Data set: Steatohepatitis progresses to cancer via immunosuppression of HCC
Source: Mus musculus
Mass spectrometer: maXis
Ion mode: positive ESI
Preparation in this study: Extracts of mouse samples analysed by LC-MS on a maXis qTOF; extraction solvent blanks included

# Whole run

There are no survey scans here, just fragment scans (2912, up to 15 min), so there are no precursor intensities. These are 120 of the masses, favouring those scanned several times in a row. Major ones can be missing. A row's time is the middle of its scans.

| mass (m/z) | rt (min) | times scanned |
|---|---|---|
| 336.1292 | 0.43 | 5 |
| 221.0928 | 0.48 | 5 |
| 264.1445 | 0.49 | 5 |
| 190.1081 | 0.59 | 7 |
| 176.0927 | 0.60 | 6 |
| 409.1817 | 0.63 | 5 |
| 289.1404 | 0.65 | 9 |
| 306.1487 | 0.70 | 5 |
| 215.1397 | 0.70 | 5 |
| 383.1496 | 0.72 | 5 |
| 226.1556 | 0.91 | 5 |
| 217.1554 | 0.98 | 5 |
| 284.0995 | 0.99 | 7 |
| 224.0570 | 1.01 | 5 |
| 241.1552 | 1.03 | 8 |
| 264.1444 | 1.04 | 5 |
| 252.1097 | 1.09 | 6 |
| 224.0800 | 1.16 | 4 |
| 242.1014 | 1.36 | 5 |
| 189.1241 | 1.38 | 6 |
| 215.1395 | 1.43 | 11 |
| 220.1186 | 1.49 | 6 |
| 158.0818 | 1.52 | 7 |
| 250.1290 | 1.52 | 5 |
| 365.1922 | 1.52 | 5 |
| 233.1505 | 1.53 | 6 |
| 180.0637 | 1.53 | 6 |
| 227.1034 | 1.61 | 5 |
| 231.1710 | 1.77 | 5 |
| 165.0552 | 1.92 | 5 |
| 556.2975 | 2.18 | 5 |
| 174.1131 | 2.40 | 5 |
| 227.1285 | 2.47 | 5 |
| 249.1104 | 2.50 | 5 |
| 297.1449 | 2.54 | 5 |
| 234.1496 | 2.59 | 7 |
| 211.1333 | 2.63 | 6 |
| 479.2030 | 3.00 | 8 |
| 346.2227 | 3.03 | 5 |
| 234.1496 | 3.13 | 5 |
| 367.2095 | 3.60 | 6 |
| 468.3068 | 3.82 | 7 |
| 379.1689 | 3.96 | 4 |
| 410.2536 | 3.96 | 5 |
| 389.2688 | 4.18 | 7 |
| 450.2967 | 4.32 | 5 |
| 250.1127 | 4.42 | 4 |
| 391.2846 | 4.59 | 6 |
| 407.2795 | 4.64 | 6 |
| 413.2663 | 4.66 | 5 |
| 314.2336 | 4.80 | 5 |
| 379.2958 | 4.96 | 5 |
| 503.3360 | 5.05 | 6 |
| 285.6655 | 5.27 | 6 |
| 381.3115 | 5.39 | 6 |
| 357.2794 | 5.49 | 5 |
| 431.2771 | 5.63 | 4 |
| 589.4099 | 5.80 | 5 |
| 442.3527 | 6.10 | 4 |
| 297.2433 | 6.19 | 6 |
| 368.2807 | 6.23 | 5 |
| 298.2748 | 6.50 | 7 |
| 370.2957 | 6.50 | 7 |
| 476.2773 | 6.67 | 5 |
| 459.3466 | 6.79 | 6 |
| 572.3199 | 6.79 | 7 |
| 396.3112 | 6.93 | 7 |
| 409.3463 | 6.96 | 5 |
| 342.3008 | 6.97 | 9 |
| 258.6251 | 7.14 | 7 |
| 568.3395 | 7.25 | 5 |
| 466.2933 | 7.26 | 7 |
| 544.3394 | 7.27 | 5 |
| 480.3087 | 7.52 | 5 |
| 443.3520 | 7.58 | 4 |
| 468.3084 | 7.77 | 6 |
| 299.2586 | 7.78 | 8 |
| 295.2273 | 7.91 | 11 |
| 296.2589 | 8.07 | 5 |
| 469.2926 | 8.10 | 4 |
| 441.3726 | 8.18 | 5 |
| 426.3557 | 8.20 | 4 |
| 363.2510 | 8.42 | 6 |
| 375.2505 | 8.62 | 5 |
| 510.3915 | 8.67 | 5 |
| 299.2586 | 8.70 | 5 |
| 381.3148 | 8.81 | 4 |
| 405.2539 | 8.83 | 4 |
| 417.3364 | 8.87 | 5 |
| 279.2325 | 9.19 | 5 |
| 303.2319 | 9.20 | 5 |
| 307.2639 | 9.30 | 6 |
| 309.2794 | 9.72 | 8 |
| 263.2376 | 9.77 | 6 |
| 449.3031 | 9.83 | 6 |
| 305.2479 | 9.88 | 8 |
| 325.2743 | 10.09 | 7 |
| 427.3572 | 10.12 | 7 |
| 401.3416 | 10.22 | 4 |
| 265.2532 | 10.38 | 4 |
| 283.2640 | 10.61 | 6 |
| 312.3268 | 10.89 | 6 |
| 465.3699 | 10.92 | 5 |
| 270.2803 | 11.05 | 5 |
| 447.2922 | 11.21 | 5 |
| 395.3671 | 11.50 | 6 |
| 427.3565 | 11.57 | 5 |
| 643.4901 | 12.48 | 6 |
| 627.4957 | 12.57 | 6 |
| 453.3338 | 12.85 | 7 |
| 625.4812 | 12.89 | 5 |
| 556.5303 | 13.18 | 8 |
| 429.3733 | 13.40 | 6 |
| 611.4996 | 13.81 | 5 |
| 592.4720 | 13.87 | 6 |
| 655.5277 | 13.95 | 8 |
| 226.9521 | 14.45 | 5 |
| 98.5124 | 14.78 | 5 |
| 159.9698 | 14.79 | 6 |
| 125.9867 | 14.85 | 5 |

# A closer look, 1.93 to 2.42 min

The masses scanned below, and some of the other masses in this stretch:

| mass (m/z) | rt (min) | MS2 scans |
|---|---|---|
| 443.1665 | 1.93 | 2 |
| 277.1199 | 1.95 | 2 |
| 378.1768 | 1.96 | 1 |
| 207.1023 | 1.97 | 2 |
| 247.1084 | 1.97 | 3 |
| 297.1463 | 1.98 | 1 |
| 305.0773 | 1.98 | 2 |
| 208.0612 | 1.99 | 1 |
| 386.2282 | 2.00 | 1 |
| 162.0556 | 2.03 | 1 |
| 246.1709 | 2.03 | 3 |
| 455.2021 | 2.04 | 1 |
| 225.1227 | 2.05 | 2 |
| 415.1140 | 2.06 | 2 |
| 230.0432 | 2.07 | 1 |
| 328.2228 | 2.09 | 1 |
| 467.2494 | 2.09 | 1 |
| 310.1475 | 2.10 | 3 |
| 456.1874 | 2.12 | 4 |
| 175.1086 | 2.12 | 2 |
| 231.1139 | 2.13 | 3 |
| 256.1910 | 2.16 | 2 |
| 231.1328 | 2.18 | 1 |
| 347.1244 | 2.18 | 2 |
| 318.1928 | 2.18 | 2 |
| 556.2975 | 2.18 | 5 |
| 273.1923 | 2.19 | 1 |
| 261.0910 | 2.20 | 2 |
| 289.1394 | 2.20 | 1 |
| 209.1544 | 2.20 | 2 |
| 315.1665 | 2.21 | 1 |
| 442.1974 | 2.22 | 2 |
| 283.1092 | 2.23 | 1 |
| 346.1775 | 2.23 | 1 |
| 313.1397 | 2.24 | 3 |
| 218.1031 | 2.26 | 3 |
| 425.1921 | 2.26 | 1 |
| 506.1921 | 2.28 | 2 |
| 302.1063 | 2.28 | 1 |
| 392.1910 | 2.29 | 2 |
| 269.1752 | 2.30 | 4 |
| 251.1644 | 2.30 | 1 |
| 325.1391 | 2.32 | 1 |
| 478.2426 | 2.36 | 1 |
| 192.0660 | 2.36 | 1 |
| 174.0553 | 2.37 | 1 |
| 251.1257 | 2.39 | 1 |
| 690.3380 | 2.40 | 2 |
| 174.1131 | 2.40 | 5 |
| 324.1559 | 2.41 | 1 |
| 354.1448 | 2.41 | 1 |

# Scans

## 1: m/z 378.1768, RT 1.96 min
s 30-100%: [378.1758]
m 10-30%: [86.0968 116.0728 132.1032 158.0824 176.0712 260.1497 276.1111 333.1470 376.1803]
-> Fragments with one fitting formula: 132.1032 C6H14NO2+, 86.0968 C5H12N+.

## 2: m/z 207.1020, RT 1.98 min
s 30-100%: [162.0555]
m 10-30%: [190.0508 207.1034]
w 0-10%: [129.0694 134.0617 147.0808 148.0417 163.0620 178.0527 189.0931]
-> Likely calcium adduct ion: CaC6H19N2O3+. Estimated probability 0.51.

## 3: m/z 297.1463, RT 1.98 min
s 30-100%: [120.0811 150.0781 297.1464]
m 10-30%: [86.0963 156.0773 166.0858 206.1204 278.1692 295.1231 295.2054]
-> Fragments with one fitting formula: 120.0811 C8H10N+, 86.0963 C5H12N+.

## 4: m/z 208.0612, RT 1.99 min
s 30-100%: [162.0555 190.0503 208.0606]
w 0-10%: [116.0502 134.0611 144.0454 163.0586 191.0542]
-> The ion is C10H10NO4+. Estimated probability 1.00.
Peak assignments:
  m/z 162.0555 C9H8NO2+ (loss of CH2O2)
  m/z 190.0503 C10H8NO3+ (loss of H2O)
  m/z 208.0606 precursor

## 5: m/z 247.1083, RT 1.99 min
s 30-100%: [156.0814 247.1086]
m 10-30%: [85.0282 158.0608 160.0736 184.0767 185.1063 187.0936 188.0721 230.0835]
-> C13H15N2O3+; most likely C13H14N2O3 as [M+H]+. No structure assigned. Estimated probability 0.84.
Ranked candidates for C13H14N2O3 [M+H]+:
  O=C(O)C1Cc2c([nH]c3ccccc23)C(CO)N1, p=0.15
  2-amino-5-(1H-indol-3-yl)-4-oxopentanoic acid, NC(CC(=O)Cc1c[nH]c2ccccc12)C(=O)O, p=0.03
  something else, p=0.82
Peak assignments:
  m/z 85.0282 C4H5O2+
  m/z 156.0814 C11H10N+ (loss of C2H5NO3)
  m/z 158.0608 C10H8NO+ (loss of C3H7NO2)
  m/z 184.0767 C12H10NO+ (loss of CH5NO2)
  m/z 185.1063 C12H13N2+ (loss of CH2O3)
  m/z 188.0721 C11H10NO2+ (loss of C2H5NO)
  m/z 247.1086 precursor

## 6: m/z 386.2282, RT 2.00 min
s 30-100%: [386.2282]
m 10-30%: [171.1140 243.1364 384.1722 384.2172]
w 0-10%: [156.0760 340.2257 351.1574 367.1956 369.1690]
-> Tentative composition C18H32N3O6+. A better scan would help confirm this.

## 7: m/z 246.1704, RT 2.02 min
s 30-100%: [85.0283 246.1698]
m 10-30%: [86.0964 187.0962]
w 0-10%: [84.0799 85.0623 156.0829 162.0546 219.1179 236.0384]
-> The ion is C12H24NO4+. Estimated probability 0.97.
Peak assignments:
  m/z 84.0799 C5H10N+
  m/z 85.0283 C4H5O2+
  m/z 86.0964 C5H12N+
  m/z 187.0962 C9H15O4+ (loss of C3H9N)
  m/z 246.1698 precursor

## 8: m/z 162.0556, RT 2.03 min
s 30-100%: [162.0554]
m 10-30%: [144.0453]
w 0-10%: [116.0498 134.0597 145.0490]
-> The ion is C9H8NO2+. Estimated probability 1.00. Likely class: Quinolines and derivatives. Possibly formed in the source.
Peak assignments:
  m/z 116.0498 C8H6N+ (loss of CH2O2)
  m/z 134.0597 C8H8NO+ (loss of CO)
  m/z 144.0453 C9H6NO+ (loss of H2O)
  m/z 162.0554 precursor

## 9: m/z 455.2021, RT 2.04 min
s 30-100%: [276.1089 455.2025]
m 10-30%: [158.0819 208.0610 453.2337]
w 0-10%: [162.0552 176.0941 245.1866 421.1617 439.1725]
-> Formula candidates: C21H31N2O9+ 0.11. Fragments with one fitting formula: 158.0819 C7H12NO3+.

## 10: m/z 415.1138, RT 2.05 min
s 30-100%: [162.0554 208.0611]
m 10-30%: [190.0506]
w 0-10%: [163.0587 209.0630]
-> The ion is C20H19N2O8+. Estimated probability 0.98.
Peak assignments:
  m/z 162.0554 C9H8NO2+
  m/z 190.0506 C10H8NO3+
  m/z 208.0611 C10H10NO4+

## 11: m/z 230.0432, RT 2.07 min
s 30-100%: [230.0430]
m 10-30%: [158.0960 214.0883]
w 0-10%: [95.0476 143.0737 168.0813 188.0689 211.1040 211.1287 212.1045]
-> The ion is C10H9NNaO4+. This ion alone may not settle the call.

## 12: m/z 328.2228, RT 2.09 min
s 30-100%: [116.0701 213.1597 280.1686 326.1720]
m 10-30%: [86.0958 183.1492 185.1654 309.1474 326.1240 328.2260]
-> Tentative composition C16H30N3O4+.

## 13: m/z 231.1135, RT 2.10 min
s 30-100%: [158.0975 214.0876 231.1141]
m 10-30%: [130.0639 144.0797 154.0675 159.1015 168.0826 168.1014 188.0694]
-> Likely Tetrahydroharman-3-carboxylic acid, CC1NC(C(=O)O)Cc2c1[nH]c1ccccc21 (C13H14N2O2, [M+H]+). Estimated probability 0.79. Likely class: Harmala alkaloids. A better scan would help confirm this.
Ranked candidates for C13H14N2O2 [M+H]+:
  Tetrahydroharman-3-carboxylic acid, CC1NC(C(=O)O)Cc2c1[nH]c1ccccc21, p=0.79
  something else, p=0.21
Peak assignments:
  m/z 158.0975 C11H12N+ (loss of C2H3NO2)
  m/z 214.0876 C13H12NO2+ (loss of NH3)
  m/z 231.1141 precursor

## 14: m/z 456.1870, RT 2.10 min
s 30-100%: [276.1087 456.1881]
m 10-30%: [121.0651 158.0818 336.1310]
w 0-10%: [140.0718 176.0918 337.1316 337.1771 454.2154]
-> Formula C20H22FN9O3 ([M+H]+), rings plus double bonds: 14. No structure assigned.
Peak assignments:
  m/z 158.0818 C7H12NO3+
  m/z 276.1087 C12H14N5O3+
  m/z 456.1881 precursor

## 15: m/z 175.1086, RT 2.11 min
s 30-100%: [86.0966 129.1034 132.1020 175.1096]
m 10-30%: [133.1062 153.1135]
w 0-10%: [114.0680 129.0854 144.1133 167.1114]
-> C7H15N2O3+; most likely C7H14N2O3 as [M+H]+. No structure assigned. A better scan would help confirm this. Estimated probability 0.82.
Peak assignments:
  m/z 86.0966 C5H12N+ (loss of C2H3NO3)
  m/z 129.1034 C6H13N2O+ (loss of CH2O2)
  m/z 132.1020 C6H14NO2+ (loss of HNCO)
  m/z 175.1096 precursor

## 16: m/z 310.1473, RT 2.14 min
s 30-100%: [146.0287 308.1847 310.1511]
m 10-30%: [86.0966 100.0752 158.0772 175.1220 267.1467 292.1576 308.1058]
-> Fragments with one fitting formula: 86.0966 C5H12N+.

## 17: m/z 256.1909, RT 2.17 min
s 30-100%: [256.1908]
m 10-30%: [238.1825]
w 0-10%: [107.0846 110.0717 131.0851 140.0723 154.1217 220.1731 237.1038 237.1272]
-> C14H26NO3+; most likely C14H25NO3 as [M+H]+. No structure assigned.

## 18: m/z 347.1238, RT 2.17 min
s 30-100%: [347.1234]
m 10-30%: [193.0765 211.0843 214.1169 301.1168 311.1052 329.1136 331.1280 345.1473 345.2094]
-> C17H19N2O6+; most likely C17H18N2O6 as [M+H]+. No structure assigned.

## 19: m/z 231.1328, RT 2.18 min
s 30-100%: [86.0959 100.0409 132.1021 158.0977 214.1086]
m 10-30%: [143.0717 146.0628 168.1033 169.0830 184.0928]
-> Tentative composition C10H19N2O4+. A better scan would help confirm this.

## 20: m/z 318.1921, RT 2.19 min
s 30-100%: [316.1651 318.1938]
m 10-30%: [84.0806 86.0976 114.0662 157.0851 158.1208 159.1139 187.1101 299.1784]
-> Tentative composition C15H28NO6+. This spectrum alone may not be enough to confirm it.

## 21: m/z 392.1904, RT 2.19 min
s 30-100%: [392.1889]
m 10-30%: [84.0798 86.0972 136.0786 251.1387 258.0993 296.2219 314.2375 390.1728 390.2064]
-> Fragments with one fitting formula: 86.0972 C5H12N+, 84.0798 C5H10N+.

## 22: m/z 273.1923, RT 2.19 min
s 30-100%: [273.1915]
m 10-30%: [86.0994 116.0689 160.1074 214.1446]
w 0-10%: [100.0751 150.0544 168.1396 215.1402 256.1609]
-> The ion is C12H25N4O3+. A better scan would help confirm this.

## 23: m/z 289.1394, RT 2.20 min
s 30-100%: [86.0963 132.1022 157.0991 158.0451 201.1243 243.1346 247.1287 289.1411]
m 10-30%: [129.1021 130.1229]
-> C12H21N2O6+; most likely C12H20N2O6 as [M+H]+. No structure assigned. Estimated probability 0.99. Likely class: Carboxylic acids and derivatives.
Peak assignments:
  m/z 86.0963 C5H12N+
  m/z 129.1021 C6H13N2O+
  m/z 130.1229 C7H16NO+
  m/z 132.1022 C6H14NO2+
  m/z 158.0451 C6H8NO4+
  m/z 201.1243 C9H17N2O3+ (loss of C3H4O3)
  m/z 243.1346 C11H19N2O4+ (loss of CH2O2)
  m/z 247.1287 C10H19N2O5+ (loss of C2H2O)
  m/z 289.1411 precursor

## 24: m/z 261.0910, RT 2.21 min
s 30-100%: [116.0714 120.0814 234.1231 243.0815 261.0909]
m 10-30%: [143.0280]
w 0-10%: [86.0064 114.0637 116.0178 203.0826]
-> Precursor loses H2O to 243.0815. Fragments with one fitting formula: 120.0814 C8H10N+, 116.0714 C5H10NO2+.

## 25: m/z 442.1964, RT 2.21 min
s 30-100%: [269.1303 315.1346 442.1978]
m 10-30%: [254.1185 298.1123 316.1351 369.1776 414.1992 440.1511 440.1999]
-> Unassigned.

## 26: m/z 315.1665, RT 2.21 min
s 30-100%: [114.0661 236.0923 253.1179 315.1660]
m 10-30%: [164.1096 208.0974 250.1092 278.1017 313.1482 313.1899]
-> Unassigned.

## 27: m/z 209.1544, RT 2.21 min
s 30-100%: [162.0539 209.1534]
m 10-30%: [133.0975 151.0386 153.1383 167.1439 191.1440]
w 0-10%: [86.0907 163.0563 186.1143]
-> Precursor loses H2O to 191.1440, C2H2O to 167.1439. Fragments with one fitting formula: 167.1439 C11H19O+.

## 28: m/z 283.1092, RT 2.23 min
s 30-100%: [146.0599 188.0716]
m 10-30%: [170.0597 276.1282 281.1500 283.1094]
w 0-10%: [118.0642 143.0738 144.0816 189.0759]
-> Tentative composition C16H15N2O3+. Estimated probability 0.60. Likely class: Indoles and derivatives.
Peak assignments:
  m/z 118.0642 C8H8N+
  m/z 144.0816 C10H10N+
  m/z 146.0599 C9H8NO+
  m/z 170.0597 C11H8NO+
  m/z 188.0716 C11H10NO2+ (loss of C5H5NO)
  m/z 283.1094 precursor

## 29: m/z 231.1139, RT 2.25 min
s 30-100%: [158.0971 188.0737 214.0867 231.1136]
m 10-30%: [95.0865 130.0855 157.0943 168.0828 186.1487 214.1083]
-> C13H15N2O2+; most likely C13H14N2O2 as [M+H]+. No structure assigned.

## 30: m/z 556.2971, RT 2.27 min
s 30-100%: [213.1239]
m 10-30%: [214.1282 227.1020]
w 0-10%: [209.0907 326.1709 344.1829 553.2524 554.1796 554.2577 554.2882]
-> C25H42N5O9+; most likely C25H41N5O9 as [M+H]+. No structure assigned. Estimated probability 0.91.
Ranked candidates for C25H41N5O9 [M+H]+:
  CC(=O)NC(C(=O)NC(C(=O)NC(C(=O)N1CCCC1C(=O)N1CCCC1C(=O)O)C(C)C)C(C)O)C(C)O (in silico), p=0.21
  something else, p=0.79
Peak assignments:
  m/z 213.1239 C10H17N2O3+
  m/z 227.1020 C10H15N2O4+
  m/z 326.1709 C15H24N3O5+
  m/z 344.1829 C15H26N3O6+

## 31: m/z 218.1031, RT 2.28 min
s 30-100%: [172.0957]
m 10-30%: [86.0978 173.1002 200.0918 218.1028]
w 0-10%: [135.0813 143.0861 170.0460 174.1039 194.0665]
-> C9H16NO5+; most likely C9H15NO5 as [M+H]+. No structure assigned.

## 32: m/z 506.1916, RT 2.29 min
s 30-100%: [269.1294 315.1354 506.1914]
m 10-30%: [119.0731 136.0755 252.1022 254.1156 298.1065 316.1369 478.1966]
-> C27H28N3O7+; most likely C27H27N3O7 as [M+H]+. No structure assigned. Estimated probability 0.97. Likely class: Carboxylic acids and derivatives.
Ranked candidates for C27H27N3O7 [M+H]+:
  NC1Cc2ccc(O)c(c2)Oc2ccc(cc2)CC(C(=O)O)NC(=O)C(Cc2ccc(O)cc2)NC1=O (in silico), p=0.14
  NC1Cc2ccc(cc2)Oc2cc(ccc2O)CC(C(=O)O)N=C(O)C(Cc2ccc(O)cc2)N=C1O (in silico), p=0.03
  something else, p=0.83
Peak assignments:
  m/z 119.0731 C8H9N+•
  m/z 136.0755 C8H10NO+
  m/z 252.1022 C16H14NO2+
  m/z 269.1294 C16H17N2O2+
  m/z 298.1065 C17H16NO4+
  m/z 315.1354 C17H19N2O4+
  m/z 478.1966 C26H28N3O6+ (loss of CO)
  m/z 506.1914 precursor

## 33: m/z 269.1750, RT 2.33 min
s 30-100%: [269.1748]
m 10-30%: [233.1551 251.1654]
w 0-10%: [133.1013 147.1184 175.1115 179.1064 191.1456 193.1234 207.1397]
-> The ion is C15H25O4+. Estimated probability 1.00.
Peak assignments:
  m/z 133.1013 C10H13+
  m/z 175.1115 C12H15O+
  m/z 179.1064 C11H15O2+ (loss of C4H10O2)
  m/z 193.1234 C12H17O2+ (loss of C3H8O2)
  m/z 207.1397 C13H19O2+ (loss of C2H6O2)
  m/z 233.1551 C15H21O2+ (loss of 2 H2O)
  m/z 251.1654 C15H23O3+ (loss of H2O)
  m/z 269.1748 precursor

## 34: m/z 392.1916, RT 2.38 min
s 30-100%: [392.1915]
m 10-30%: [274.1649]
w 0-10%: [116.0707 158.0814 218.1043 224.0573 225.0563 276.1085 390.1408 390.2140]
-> Fragments with one fitting formula: 116.0707 C5H10NO2+.

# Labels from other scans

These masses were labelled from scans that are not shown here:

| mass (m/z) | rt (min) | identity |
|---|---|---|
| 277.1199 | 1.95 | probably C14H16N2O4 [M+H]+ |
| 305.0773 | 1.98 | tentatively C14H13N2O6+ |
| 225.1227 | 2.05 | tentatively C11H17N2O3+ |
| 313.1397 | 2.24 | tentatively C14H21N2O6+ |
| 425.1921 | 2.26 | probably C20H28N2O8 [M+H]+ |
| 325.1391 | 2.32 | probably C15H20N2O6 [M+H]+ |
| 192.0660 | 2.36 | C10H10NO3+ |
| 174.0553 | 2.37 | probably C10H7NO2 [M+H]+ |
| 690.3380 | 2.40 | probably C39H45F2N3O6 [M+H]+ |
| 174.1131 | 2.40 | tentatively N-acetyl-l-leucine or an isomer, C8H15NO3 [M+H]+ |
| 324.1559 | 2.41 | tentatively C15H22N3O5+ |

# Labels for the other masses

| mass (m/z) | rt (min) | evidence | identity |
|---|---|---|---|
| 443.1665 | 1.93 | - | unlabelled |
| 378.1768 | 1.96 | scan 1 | unlabelled |
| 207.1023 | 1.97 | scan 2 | probably a calcium adduct ion |
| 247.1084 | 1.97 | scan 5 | probably C13H14N2O3 [M+H]+ |
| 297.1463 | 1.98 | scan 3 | unlabelled |
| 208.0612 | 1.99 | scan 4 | C10H10NO4+ |
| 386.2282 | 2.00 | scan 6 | tentatively C18H32N3O6+ |
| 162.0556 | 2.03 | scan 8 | C9H8NO2+ |
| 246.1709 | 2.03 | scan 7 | C12H24NO4+ |
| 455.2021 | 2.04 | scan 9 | unlabelled |
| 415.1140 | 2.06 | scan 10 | C20H19N2O8+ |
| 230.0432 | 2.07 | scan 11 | probably C10H9NNaO4+ |
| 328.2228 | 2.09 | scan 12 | tentatively C16H30N3O4+ |
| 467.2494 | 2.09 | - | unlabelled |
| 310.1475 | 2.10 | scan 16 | unlabelled |
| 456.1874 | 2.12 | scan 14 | probably C20H22FN9O3 [M+H]+ |
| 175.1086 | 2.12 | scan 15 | probably C7H14N2O3 [M+H]+ |
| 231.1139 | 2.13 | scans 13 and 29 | likely Tetrahydroharman-3-carboxylic acid, C13H14N2O2 [M+H]+ |
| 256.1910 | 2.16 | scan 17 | probably C14H25NO3 [M+H]+ |
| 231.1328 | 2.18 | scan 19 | tentatively C10H19N2O4+ |
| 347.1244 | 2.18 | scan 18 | probably C17H18N2O6 [M+H]+ |
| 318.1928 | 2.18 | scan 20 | tentatively C15H28NO6+ |
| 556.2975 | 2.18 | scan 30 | probably C25H41N5O9 [M+H]+ |
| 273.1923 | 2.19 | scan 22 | probably C12H25N4O3+ |
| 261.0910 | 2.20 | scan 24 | unlabelled |
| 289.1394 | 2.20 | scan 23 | probably C12H20N2O6 [M+H]+ |
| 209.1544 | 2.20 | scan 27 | unlabelled |
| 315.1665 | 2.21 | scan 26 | unlabelled |
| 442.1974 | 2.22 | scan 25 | unlabelled |
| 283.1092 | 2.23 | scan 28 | tentatively C16H15N2O3+ |
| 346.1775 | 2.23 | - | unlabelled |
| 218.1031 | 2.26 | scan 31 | probably C9H15NO5 [M+H]+ |
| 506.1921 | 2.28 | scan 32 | probably C27H27N3O7 [M+H]+ |
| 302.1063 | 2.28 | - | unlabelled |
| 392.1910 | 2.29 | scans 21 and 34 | unlabelled |
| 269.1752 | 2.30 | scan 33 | C15H25O4+ |
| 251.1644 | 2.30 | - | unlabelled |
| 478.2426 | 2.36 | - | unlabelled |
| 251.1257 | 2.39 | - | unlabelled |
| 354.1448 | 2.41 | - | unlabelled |